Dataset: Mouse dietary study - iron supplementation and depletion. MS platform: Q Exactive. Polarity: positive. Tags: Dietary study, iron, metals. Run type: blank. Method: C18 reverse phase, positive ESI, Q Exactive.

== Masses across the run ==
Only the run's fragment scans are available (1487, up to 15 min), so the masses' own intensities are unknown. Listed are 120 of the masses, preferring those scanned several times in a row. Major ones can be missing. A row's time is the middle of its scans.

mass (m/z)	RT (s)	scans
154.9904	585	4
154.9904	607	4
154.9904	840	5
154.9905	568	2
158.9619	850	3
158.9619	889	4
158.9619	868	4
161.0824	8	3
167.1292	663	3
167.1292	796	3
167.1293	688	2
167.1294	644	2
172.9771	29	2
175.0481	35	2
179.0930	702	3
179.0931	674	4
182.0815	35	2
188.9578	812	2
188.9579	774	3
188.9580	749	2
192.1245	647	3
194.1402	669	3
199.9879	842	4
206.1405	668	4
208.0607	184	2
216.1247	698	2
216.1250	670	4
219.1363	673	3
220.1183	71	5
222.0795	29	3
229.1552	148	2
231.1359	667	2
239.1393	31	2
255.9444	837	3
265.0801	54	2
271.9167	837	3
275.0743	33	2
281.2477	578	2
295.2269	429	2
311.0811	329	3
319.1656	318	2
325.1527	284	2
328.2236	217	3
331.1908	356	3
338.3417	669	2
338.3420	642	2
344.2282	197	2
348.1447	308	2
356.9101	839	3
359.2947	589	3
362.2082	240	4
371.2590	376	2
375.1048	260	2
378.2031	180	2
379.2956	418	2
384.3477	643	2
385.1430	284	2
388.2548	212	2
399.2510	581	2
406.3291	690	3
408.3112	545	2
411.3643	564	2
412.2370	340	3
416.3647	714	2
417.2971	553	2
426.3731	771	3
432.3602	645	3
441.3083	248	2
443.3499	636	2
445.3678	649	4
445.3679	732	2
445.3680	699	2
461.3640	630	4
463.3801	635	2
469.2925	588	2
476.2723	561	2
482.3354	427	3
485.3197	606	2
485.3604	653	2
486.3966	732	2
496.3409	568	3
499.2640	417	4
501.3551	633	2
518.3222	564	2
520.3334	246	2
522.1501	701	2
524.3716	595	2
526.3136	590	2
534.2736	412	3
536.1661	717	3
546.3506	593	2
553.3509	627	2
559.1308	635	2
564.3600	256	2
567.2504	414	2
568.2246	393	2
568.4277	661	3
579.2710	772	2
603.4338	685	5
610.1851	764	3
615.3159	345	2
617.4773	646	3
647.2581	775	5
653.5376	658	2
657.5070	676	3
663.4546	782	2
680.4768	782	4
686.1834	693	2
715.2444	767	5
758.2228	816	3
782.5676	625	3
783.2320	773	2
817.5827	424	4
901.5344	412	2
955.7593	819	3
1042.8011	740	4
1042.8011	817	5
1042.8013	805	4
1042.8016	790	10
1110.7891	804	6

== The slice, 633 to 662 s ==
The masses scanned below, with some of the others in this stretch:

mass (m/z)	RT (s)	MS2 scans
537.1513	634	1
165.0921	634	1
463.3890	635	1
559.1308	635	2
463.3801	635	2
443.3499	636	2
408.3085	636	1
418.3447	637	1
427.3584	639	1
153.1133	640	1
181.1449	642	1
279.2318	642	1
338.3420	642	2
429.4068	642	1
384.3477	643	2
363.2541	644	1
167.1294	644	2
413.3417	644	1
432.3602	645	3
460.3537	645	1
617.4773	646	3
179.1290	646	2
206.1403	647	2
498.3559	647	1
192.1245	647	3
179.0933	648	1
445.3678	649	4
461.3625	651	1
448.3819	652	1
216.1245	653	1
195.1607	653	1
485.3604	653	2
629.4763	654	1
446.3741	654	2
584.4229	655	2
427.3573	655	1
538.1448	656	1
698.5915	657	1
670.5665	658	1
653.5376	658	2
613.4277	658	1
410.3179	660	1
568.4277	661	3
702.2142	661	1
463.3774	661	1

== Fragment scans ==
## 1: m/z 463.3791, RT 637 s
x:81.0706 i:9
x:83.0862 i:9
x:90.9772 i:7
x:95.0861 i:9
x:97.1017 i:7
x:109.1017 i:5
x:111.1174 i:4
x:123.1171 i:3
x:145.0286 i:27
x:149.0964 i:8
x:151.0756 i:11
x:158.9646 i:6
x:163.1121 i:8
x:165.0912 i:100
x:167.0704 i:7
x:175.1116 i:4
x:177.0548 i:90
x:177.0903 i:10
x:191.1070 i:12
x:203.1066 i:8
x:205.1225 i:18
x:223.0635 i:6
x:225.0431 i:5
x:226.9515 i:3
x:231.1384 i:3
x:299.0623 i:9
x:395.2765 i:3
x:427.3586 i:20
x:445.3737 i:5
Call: Likely formula C29H50O4 ([M+H]+, ion C29H51O4+). Estimated probability 0.91. Likely class: Prenol lipids.
Structure candidates for C29H50O4 [M+H]+, most likely first: Cc1c(C)c2c(c(C)c1O)CCC(C)(CCCC(C)CCCC(C)(O)CCCC(C)(C)O)O2, p=0.24 | Cc1c(C)c2c(c(C)c1O)CCC(C)(CCCC(C)CC(O)CC(C)CCCC(C)(C)O)O2, p=0.09 | other, p=0.67
Fragment ions: 81.0706 = C6H9+ | 83.0862 = C6H11+ | 95.0861 = C7H11+ | 97.1017 = C7H13+ | 109.1017 = C8H13+ | 145.0286 = C9H5O2+ | 149.0964 = C10H13O+ | 151.0756 = C9H11O2+ | 163.1121 = C11H15O+ | 165.0912 = C10H13O2+ | 167.0704 = C9H11O3+ | 177.0548 = C10H9O3+ | 191.1070 = C12H15O2+ | 203.1066 = C13H15O2+ | 205.1225 = C13H17O2+ | 427.3586 = C29H47O2+

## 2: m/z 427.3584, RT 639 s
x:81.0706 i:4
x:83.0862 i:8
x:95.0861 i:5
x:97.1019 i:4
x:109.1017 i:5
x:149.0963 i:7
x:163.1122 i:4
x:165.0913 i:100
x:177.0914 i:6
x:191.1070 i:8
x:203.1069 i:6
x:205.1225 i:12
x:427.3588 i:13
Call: Elutes with scan 1, and the two masses fit one molecule, C29H50O4, as [M+H]+ there and [M+H-2H2O]+ here. So this ion is probably C29H47O2+.
Structure candidates for C29H46O2 [M+H]+, most likely first: CC(C)=CCCC(C)=CCCC(C)CCCC1(C)CCc2c(C)c(O)c(C)c(C)c2O1, p=0.46 | CC(C)=CCCC(C)=CCCC(C)=CCCC(C)CCc1c(C)c(O)c(C)c(C)c1O, p=0.06 | other, p=0.48
Fragment ions: 81.0706 = C6H9+ | 83.0862 = C6H11+ | 95.0861 = C7H11+ | 97.1019 = C7H13+ | 109.1017 = C8H13+ | 149.0963 = C10H13O+ | 163.1122 = C11H15O+ | 165.0913 = C10H13O2+ | 177.0914 = C11H13O2+ | 191.1070 = C12H15O2+ | 203.1069 = C13H15O2+ | 205.1225 = C13H17O2+ | 427.3588 = precursor

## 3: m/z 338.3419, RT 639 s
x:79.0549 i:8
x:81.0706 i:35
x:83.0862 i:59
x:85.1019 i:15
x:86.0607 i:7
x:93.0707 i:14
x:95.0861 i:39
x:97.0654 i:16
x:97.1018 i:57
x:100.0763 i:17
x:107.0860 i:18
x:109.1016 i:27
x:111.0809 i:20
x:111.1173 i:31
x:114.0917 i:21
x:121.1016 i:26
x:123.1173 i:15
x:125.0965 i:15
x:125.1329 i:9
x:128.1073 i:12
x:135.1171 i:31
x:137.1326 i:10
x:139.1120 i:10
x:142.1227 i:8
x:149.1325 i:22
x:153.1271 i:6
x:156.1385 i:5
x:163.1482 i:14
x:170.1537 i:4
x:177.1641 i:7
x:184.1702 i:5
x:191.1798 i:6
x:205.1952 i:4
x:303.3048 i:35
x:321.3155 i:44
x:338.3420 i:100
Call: The ion is C22H44NO+. Estimated probability 1.00. Likely class: Fatty Acyls.
Fragment ions: 79.0549 = C6H7+ | 81.0706 = C6H9+ | 83.0862 = C6H11+ | 85.1019 = C6H13+ | 86.0607 = C4H8NO+ | 93.0707 = C7H9+ | 95.0861 = C7H11+ | 97.0654 = C6H9O+ | 97.1018 = C7H13+ | 100.0763 = C5H10NO+ | 107.0860 = C8H11+ | 109.1016 = C8H13+ | 111.0809 = C7H11O+ | 111.1173 = C8H15+ | 114.0917 = C6H12NO+ | 121.1016 = C9H13+ | 123.1173 = C9H15+ | 125.0965 = C8H13O+ | 125.1329 = C9H17+ | 128.1073 = C7H14NO+ | 135.1171 = C10H15+ | 137.1326 = C10H17+ | 139.1120 = C9H15O+ | 142.1227 = C8H16NO+ | 149.1325 = C11H17+ | 153.1271 = C10H17O+ | 156.1385 = C9H18NO+ | 163.1482 = C12H19+ | 170.1537 = C10H20NO+ | 177.1641 = C13H21+ | 184.1702 = C11H22NO+ | 303.3048 = C22H39+ | 321.3155 = C22H41O+ | 338.3420 = precursor

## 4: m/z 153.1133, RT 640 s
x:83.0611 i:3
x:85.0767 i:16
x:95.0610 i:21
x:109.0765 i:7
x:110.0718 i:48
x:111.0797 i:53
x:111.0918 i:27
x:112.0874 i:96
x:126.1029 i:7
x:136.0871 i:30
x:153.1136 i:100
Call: The ion is C7H13N4+. Estimated probability 1.00.
Fragment ions: 85.0767 = C4H9N2+ | 95.0610 = C5H7N2+ | 109.0765 = C6H9N2+ | 110.0718 = C5H8N3+ | 111.0918 = C6H11N2+ | 112.0874 = C5H10N3+ | 126.1029 = C6H12N3+ | 136.0871 = C7H10N3+ | 153.1136 = precursor

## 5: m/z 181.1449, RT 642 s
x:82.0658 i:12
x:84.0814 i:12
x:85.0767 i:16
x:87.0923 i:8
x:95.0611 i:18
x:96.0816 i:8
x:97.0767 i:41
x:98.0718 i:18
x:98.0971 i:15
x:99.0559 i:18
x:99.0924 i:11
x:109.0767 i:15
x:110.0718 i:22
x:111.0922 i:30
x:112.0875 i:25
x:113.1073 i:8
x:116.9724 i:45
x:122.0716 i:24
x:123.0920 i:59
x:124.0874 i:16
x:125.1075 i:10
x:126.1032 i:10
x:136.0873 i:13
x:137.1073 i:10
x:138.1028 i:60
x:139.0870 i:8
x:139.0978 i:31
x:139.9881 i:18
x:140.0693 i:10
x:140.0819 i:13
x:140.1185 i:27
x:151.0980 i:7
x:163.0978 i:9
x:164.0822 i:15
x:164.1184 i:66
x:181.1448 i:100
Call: Best ion formula, uncertain: C9H17N4+. Estimated probability 0.88.
Fragment ions: 82.0658 = C5H8N+ | 84.0814 = C5H10N+ | 85.0767 = C4H9N2+ | 87.0923 = C4H11N2+ | 95.0611 = C5H7N2+ | 96.0816 = C6H10N+ | 97.0767 = C5H9N2+ | 98.0718 = C4H8N3+ | 98.0971 = C6H12N+ | 99.0924 = C5H11N2+ | 109.0767 = C6H9N2+ | 110.0718 = C5H8N3+ | 111.0922 = C6H11N2+ | 112.0875 = C5H10N3+ | 113.1073 = C6H13N2+ | 122.0716 = C6H8N3+ | 123.0920 = C7H11N2+ | 124.0874 = C6H10N3+ | 125.1075 = C7H13N2+ | 126.1032 = C6H12N3+ | 136.0873 = C7H10N3+ | 137.1073 = C8H13N2+ | 138.1028 = C7H12N3+ | 139.0978 = C6H11N4+ | 140.1185 = C7H14N3+ | 151.0980 = C7H11N4+ | 164.1184 = C9H14N3+ | 181.1448 = precursor

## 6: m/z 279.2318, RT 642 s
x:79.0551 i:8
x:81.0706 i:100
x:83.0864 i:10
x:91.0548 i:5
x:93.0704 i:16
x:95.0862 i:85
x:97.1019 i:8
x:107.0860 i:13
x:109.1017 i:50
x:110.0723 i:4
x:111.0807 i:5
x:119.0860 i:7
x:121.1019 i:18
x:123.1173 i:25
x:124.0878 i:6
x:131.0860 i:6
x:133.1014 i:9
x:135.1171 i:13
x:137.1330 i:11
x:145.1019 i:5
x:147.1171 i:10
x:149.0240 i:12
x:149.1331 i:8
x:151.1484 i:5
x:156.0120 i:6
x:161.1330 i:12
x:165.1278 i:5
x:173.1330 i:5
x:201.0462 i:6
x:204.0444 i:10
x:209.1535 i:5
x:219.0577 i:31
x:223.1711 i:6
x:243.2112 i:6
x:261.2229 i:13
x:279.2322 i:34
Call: Tentative: FA 18:3 (C18H30O2, [M+H]+). The chain is known only by its carbons and double bonds. (fatty acid).
Fragment ions: 79.0551 = C6H7+ | 81.0706 = C6H9+ | 83.0864 = C6H11+ | 91.0548 = C7H7+ | 93.0704 = C7H9+ | 95.0862 = C7H11+ | 97.1019 = C7H13+ | 107.0860 = C8H11+ | 109.1017 = C8H13+ | 119.0860 = C9H11+ | 121.1019 = C9H13+ | 123.1173 = C9H15+ | 131.0860 = C10H11+ | 133.1014 = C10H13+ | 135.1171 = C10H15+ | 137.1330 = C10H17+ | 145.1019 = C11H13+ | 147.1171 = C11H15+ | 149.1331 = C11H17+ | 151.1484 = C11H19+ | 161.1330 = C12H17+ | 209.1535 = C13H21O2+ | 243.2112 = C18H27+ | 261.2229 = C18H29O+ | 279.2322 = precursor

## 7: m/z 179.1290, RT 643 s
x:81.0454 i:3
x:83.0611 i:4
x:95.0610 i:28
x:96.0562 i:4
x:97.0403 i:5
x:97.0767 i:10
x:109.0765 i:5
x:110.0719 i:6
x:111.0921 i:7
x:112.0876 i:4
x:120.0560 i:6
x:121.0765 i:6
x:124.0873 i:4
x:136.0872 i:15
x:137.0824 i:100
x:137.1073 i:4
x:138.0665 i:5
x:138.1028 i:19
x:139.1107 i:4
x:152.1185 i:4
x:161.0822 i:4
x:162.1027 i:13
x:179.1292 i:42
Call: The ion is C9H15N4+. Estimated probability 0.99.
Fragment ions: 83.0611 = C4H7N2+ | 95.0610 = C5H7N2+ | 96.0562 = C4H6N3+ | 97.0767 = C5H9N2+ | 109.0765 = C6H9N2+ | 110.0719 = C5H8N3+ | 111.0921 = C6H11N2+ | 120.0560 = C6H6N3+ | 121.0765 = C7H9N2+ | 136.0872 = C7H10N3+ | 137.0824 = C6H9N4+ | 137.1073 = C8H13N2+ | 138.1028 = C7H12N3+ | 162.1027 = C9H12N3+ | 179.1292 = precursor

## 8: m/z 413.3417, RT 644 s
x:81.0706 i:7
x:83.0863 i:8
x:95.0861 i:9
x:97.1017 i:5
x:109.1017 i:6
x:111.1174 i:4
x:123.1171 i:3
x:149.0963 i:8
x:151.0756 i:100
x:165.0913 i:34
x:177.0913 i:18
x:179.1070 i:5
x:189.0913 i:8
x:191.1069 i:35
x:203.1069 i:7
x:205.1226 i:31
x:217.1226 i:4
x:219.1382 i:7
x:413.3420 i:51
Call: The ion is C28H45O2+. Estimated probability 0.99. Likely class: Prenol lipids.
Fragment ions: 81.0706 = C6H9+ | 83.0863 = C6H11+ | 95.0861 = C7H11+ | 97.1017 = C7H13+ | 109.1017 = C8H13+ | 111.1174 = C8H15+ | 149.0963 = C10H13O+ | 151.0756 = C9H11O2+ | 165.0913 = C10H13O2+ | 177.0913 = C11H13O2+ | 179.1070 = C11H15O2+ | 189.0913 = C12H13O2+ | 191.1069 = C12H15O2+ | 203.1069 = C13H15O2+ | 205.1226 = C13H17O2+ | 217.1226 = C14H17O2+ | 219.1382 = C14H19O2+ | 413.3420 = precursor

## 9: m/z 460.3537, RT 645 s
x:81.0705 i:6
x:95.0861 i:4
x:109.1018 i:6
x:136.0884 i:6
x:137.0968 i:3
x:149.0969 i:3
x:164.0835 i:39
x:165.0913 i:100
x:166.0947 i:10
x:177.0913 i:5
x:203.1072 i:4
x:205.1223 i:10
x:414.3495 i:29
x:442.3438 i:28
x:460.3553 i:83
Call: Formula C27H45N3O3 ([M+H]+), rings plus double bonds: 7. No structure assigned.
Fragment ions: 81.0705 = C6H9+ | 95.0861 = C7H11+ | 109.1018 = C8H13+ | 164.0835 = C10H12O2+• | 165.0913 = C10H13O2+ | 177.0913 = C11H13O2+ | 203.1072 = C13H15O2+ | 205.1223 = C13H17O2+ | 414.3495 = C26H44N3O+ | 442.3438 = C27H44N3O2+ | 460.3553 = precursor

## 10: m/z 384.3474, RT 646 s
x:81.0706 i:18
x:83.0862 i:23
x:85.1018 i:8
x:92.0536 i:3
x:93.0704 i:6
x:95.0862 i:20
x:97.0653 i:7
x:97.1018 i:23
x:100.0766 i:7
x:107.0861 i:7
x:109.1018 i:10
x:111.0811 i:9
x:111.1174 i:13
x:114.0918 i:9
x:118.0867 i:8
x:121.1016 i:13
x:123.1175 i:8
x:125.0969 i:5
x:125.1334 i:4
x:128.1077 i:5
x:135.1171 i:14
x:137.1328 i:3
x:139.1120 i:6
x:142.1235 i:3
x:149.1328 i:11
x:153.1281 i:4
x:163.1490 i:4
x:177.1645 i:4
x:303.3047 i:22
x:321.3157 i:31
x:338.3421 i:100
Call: Likely formula C23H45NO3 ([M+H]+, ion C23H46NO3+). Estimated probability 0.98.
Structure candidates for C23H45NO3 [M+H]+, most likely first: 23-amino-23-oxotricosanoic acid, NC(=O)CCCCCCCCCCCCCCCCCCCCCC(=O)O, p=0.14 | other, p=0.86
Fragment ions: 81.0706 = C6H9+ | 83.0862 = C6H11+ | 85.1018 = C6H13+ | 93.0704 = C7H9+ | 95.0862 = C7H11+ | 97.0653 = C6H9O+ | 97.1018 = C7H13+ | 100.0766 = C5H10NO+ | 107.0861 = C8H11+ | 109.1018 = C8H13+ | 111.0811 = C7H11O+ | 111.1174 = C8H15+ | 114.0918 = C6H12NO+ | 118.0867 = C5H12NO2+ | 121.1016 = C9H13+ | 123.1175 = C9H15+ | 125.0969 = C8H13O+ | 128.1077 = C7H14NO+ | 135.1171 = C10H15+ | 139.1120 = C9H15O+ | 149.1328 = C11H17+ | 177.1645 = C13H21+ | 303.3047 = C22H39+ | 321.3157 = C22H41O+ | 338.3421 = C22H44NO+

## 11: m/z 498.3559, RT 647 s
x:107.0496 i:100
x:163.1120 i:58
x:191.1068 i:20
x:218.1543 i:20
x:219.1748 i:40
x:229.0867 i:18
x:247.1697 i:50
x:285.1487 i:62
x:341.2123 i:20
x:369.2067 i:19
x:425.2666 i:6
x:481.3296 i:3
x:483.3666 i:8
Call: The ion is C31H48NO4+. Estimated probability 0.98.
Fragment ions: 107.0496 = C7H7O+ | 163.1120 = C11H15O+ | 191.1068 = C12H15O2+ | 218.1543 = C14H20NO+ | 219.1748 = C15H23O+ | 229.0867 = C14H13O3+ | 247.1697 = C16H23O2+ | 285.1487 = C18H21O3+ | 341.2123 = C22H29O3+ | 369.2067 = C23H29O4+

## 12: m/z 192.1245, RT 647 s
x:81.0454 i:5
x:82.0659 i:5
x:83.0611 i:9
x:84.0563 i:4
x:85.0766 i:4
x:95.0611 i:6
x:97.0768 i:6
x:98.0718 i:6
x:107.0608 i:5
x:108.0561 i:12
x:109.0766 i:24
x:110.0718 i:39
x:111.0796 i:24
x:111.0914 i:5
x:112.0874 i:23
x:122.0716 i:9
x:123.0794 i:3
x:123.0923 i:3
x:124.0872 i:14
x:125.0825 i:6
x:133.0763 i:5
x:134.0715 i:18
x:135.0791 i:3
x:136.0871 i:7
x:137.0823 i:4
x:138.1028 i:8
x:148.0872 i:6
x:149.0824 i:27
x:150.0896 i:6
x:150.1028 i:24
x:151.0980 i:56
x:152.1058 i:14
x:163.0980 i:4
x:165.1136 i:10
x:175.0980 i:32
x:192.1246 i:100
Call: Best ion formula, uncertain: C9H14N5+. Estimated probability 0.88.
Fragment ions: 81.0454 = C4H5N2+ | 82.0659 = C5H8N+ | 83.0611 = C4H7N2+ | 84.0563 = C3H6N3+ | 85.0766 = C4H9N2+ | 95.0611 = C5H7N2+ | 97.0768 = C5H9N2+ | 98.0718 = C4H8N3+ | 107.0608 = C6H7N2+ | 108.0561 = C5H6N3+ | 109.0766 = C6H9N2+ | 110.0718 = C5H8N3+ | 111.0914 = C6H11N2+ | 112.0874 = C5H10N3+ | 122.0716 = C6H8N3+ | 123.0923 = C7H11N2+ | 124.0872 = C6H10N3+ | 125.0825 = C5H9N4+ | 133.0763 = C8H9N2+ | 134.0715 = C7H8N3+ | 136.0871 = C7H10N3+ | 137.0823 = C6H9N4+ | 138.1028 = C7H12N3+ | 148.0872 = C8H10N3+ | 149.0824 = C7H9N4+ | 150.0896 = C7H10N4+• | 150.1028 = C8H12N3+ | 151.0980 = C7H11N4+ | 152.1058 = C7H12N4+• | 163.0980 = C8H11N4+ | 165.1136 = C8H13N4+ | 175.0980 = C9H11N4+ | 192.1246 = precursor

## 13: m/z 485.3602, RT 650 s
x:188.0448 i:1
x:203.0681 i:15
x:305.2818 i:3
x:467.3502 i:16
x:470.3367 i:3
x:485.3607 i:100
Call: Likely formula C29H50O4 ([M+Na]+, ion C29H50NaO4+). Estimated probability 0.94.
Structure candidates for C29H50O4 [M+Na]+, most likely first: CC1=C(CCC(C)(O)CCCC(C)CCCC(C)CCCC(C)C)C(=O)C2(C)OC2(C)C1=O, p=0.12 | CC1=C(C)C(=O)C2(CCC(C)(O)CCCC(C)CCCC(C)CCCC(C)C)OC2(C)C1=O, p=0.08 | CC1=C(C)C(=O)C(CCC(C)(O)CCCC(C)CCCC(C)CCCC(C)CO)=C(C)C1=O, p=0.07 | CC1=C(C)C2(O)OC(C)(CCCC(C)CCCC(C)CCCC(C)CO)CCC2=C(C)C1=O (in silico), p=0.03 | other, p=0.70
Fragment ions: 203.0681 = C10H12NaO3+ | 305.2818 = C19H38NaO+ | 467.3502 = C29H48NaO3+ | 470.3367 = C28H47NaO4+• | 485.3607 = precursor

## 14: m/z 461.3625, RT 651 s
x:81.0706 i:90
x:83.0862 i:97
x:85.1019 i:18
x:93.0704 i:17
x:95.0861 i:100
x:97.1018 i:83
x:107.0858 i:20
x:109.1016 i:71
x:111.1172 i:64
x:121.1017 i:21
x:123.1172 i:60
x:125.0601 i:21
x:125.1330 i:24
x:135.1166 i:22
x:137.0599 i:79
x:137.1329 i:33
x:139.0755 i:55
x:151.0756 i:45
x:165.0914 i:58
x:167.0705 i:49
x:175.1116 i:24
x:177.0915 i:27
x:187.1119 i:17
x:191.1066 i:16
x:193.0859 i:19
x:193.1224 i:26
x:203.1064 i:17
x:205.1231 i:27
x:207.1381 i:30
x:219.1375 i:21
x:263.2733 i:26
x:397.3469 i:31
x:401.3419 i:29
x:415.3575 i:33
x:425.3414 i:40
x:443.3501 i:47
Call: The ion is C29H49O4+. Estimated probability 0.99.
Fragment ions: 81.0706 = C6H9+ | 83.0862 = C6H11+ | 85.1019 = C6H13+ | 93.0704 = C7H9+ | 95.0861 = C7H11+ | 97.1018 = C7H13+ | 107.0858 = C8H11+ | 109.1016 = C8H13+ | 111.1172 = C8H15+ | 121.1017 = C9H13+ | 123.1172 = C9H15+ | 125.0601 = C7H9O2+ | 125.1330 = C9H17+ | 135.1166 = C10H15+ | 137.0599 = C8H9O2+ | 137.1329 = C10H17+ | 139.0755 = C8H11O2+ | 151.0756 = C9H11O2+ | 165.0914 = C10H13O2+ | 167.0705 = C9H11O3+ | 175.1116 = C12H15O+ | 177.0915 = C11H13O2+ | 187.1119 = C13H15O+ | 191.1066 = C12H15O2+ | 193.0859 = C11H13O3+ | 193.1224 = C12H17O2+ | 203.1064 = C13H15O2+ | 205.1231 = C13H17O2+ | 207.1381 = C13H19O2+ | 263.2733 = C19H35+ | 397.3469 = C28H45O+ | 401.3419 = C27H45O2+ | 415.3575 = C28H47O2+ | 425.3414 = C29H45O2+

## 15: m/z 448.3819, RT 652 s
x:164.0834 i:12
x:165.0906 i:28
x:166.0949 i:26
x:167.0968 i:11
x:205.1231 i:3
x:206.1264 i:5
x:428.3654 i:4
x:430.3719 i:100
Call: Mass differences fit H2O to 430.3719. Formula candidates: C25H54NO3S+, score 0.25. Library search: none.

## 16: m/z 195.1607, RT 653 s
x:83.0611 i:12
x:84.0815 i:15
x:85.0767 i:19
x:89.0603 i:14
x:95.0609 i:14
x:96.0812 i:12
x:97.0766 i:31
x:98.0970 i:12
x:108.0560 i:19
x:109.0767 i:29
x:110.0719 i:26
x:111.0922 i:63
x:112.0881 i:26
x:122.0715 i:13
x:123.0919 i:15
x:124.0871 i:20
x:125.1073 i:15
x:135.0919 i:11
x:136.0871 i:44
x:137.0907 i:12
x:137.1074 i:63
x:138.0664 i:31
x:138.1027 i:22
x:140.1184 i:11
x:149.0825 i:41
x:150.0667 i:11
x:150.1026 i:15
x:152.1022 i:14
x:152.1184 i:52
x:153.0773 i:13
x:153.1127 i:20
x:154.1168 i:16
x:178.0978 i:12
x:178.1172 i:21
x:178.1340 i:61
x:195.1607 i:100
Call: Likely formula C10H18N4 ([M+H]+, ion C10H19N4+). Estimated probability 0.77.
Fragment ions: 83.0611 = C4H7N2+ | 84.0815 = C5H10N+ | 85.0767 = C4H9N2+ | 95.0609 = C5H7N2+ | 96.0812 = C6H10N+ | 97.0766 = C5H9N2+ | 98.0970 = C6H12N+ | 108.0560 = C5H6N3+ | 109.0767 = C6H9N2+ | 110.0719 = C5H8N3+ | 111.0922 = C6H11N2+ | 112.0881 = C5H10N3+ | 122.0715 = C6H8N3+ | 123.0919 = C7H11N2+ | 124.0871 = C6H10N3+ | 125.1073 = C7H13N2+ | 135.0919 = C8H11N2+ | 136.0871 = C7H10N3+ | 137.1074 = C8H13N2+ | 138.1027 = C7H12N3+ | 140.1184 = C7H14N3+ | 150.1026 = C8H12N3+ | 152.1184 = C8H14N3+ | 178.1340 = C10H16N3+ | 195.1607 = precursor

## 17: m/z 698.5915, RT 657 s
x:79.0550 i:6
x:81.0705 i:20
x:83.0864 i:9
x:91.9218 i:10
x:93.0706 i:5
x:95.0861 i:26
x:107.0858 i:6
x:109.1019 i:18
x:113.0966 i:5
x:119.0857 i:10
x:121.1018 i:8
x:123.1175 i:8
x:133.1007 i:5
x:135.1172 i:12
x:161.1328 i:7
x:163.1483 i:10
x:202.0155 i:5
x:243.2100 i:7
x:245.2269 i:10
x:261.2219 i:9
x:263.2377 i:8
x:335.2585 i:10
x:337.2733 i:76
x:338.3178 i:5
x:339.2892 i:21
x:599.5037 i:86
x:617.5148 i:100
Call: Best ion formula, uncertain: C41H80NO7+. Estimated probability 0.55.
Fragment ions: 79.0550 = C6H7+ | 81.0705 = C6H9+ | 83.0864 = C6H11+ | 93.0706 = C7H9+ | 95.0861 = C7H11+ | 107.0858 = C8H11+ | 109.1019 = C8H13+ | 113.0966 = C7H13O+ | 119.0857 = C9H11+ | 121.1018 = C9H13+ | 123.1175 = C9H15+ | 133.1007 = C10H13+ | 135.1172 = C10H15+ | 161.1328 = C12H17+ | 163.1483 = C12H19+ | 245.2269 = C18H29+ | 261.2219 = C18H29O+ | 263.2377 = C18H31O+ | 335.2585 = C21H35O3+ | 339.2892 = C21H39O3+ | 599.5037 = C39H67O4+ | 617.5148 = C39H69O5+

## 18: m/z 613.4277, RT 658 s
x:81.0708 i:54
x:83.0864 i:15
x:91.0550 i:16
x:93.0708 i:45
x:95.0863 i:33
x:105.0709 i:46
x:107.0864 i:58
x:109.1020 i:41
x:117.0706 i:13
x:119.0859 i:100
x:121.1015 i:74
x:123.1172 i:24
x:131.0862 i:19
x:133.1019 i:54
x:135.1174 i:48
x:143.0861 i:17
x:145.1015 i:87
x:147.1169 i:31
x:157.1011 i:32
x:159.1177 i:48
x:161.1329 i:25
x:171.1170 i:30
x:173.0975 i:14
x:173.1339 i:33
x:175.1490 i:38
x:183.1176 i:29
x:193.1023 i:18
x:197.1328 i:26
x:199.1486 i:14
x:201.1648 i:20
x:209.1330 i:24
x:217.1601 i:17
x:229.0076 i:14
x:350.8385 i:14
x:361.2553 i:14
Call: Best ion formula, uncertain: C41H57O4+. Estimated probability 0.72.
Fragment ions: 81.0708 = C6H9+ | 83.0864 = C6H11+ | 91.0550 = C7H7+ | 93.0708 = C7H9+ | 95.0863 = C7H11+ | 105.0709 = C8H9+ | 107.0864 = C8H11+ | 109.1020 = C8H13+ | 117.0706 = C9H9+ | 119.0859 = C9H11+ | 121.1015 = C9H13+ | 123.1172 = C9H15+ | 131.0862 = C10H11+ | 133.1019 = C10H13+ | 135.1174 = C10H15+ | 143.0861 = C11H11+ | 145.1015 = C11H13+ | 147.1169 = C11H15+ | 157.1011 = C12H13+ | 159.1177 = C12H15+ | 161.1329 = C12H17+ | 171.1170 = C13H15+ | 173.0975 = C12H13O+ | 173.1339 = C13H17+ | 175.1490 = C13H19+ | 183.1176 = C14H15+ | 193.1023 = C15H13+ | 197.1328 = C15H17+ | 199.1486 = C15H19+ | 201.1648 = C15H21+ | 209.1330 = C16H17+ | 217.1601 = C15H21O+

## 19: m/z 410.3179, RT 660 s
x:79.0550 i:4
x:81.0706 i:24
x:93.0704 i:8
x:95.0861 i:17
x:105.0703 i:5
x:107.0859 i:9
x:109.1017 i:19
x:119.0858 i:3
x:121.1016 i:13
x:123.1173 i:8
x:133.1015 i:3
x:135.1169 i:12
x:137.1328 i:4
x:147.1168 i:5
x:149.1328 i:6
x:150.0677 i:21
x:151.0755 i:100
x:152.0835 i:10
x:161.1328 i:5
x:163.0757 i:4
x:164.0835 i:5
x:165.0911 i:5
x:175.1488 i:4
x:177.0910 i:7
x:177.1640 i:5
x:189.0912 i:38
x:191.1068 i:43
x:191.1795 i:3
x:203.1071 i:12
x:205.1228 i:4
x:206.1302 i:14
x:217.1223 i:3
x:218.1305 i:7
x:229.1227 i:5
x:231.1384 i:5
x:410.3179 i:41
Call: Level 4: C28H42O2+.
Fragment ions: 81.0706 = C6H9+ | 93.0704 = C7H9+ | 95.0861 = C7H11+ | 105.0703 = C8H9+ | 107.0859 = C8H11+ | 109.1017 = C8H13+ | 121.1016 = C9H13+ | 123.1173 = C9H15+ | 135.1169 = C10H15+ | 147.1168 = C11H15+ | 149.1328 = C11H17+ | 150.0677 = C9H10O2+• | 151.0755 = C9H11O2+ | 152.0835 = C9H12O2+• | 161.1328 = C12H17+ | 165.0911 = C10H13O2+ | 177.0910 = C11H13O2+ | 177.1640 = C13H21+ | 189.0912 = C12H13O2+ | 191.1068 = C12H15O2+ | 203.1071 = C13H15O2+ | 205.1228 = C13H17O2+ | 206.1302 = C13H18O2+• | 229.1227 = C15H17O2+ | 231.1384 = C15H19O2+ | 410.3179 = precursor

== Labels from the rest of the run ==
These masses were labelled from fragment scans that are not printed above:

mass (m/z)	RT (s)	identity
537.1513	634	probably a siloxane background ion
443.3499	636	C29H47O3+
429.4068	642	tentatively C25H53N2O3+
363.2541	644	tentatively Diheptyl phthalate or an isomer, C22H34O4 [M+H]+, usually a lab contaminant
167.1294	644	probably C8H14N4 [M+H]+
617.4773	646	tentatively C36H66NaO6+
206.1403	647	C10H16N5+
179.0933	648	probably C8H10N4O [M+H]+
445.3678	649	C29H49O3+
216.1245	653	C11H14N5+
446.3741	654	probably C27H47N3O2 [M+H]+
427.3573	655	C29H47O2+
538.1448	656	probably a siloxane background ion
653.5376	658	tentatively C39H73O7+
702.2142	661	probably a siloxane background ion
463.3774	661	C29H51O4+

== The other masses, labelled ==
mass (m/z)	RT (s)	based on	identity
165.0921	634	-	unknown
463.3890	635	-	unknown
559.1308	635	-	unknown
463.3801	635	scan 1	probably C29H50O4 [M+H]+
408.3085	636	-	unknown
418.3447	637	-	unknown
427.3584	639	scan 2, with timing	probably [M+H-2H2O]+ of the molecule that gives 463.3801 (C29H50O4)
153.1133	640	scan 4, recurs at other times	C7H13N4+ (perhaps background, or a peak's tail)
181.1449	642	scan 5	tentatively C9H17N4+
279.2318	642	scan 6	tentatively FA 18:3 or an isomer, C18H30O2 [M+H]+
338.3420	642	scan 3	C22H44NO+
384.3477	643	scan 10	probably C23H45NO3 [M+H]+
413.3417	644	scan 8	C28H45O2+
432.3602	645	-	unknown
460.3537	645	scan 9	probably C27H45N3O3 [M+H]+
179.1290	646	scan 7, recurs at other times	C9H15N4+ (perhaps background, or a peak's tail)
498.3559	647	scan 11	C31H48NO4+
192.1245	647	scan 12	tentatively C9H14N5+
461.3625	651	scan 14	C29H49O4+
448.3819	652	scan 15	unknown
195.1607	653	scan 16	probably C10H18N4 [M+H]+
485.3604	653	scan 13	probably C29H50O4 [M+Na]+
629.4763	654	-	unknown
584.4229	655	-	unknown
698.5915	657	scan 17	tentatively C41H80NO7+
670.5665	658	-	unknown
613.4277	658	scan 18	tentatively C41H57O4+
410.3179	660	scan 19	C28H42O2+
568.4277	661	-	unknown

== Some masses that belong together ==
- At 635 s, 2 masses probably come from one molecule, C29H50O4: 463.3801 [M+H]+ and 427.3584 [M+H-2H2O]+.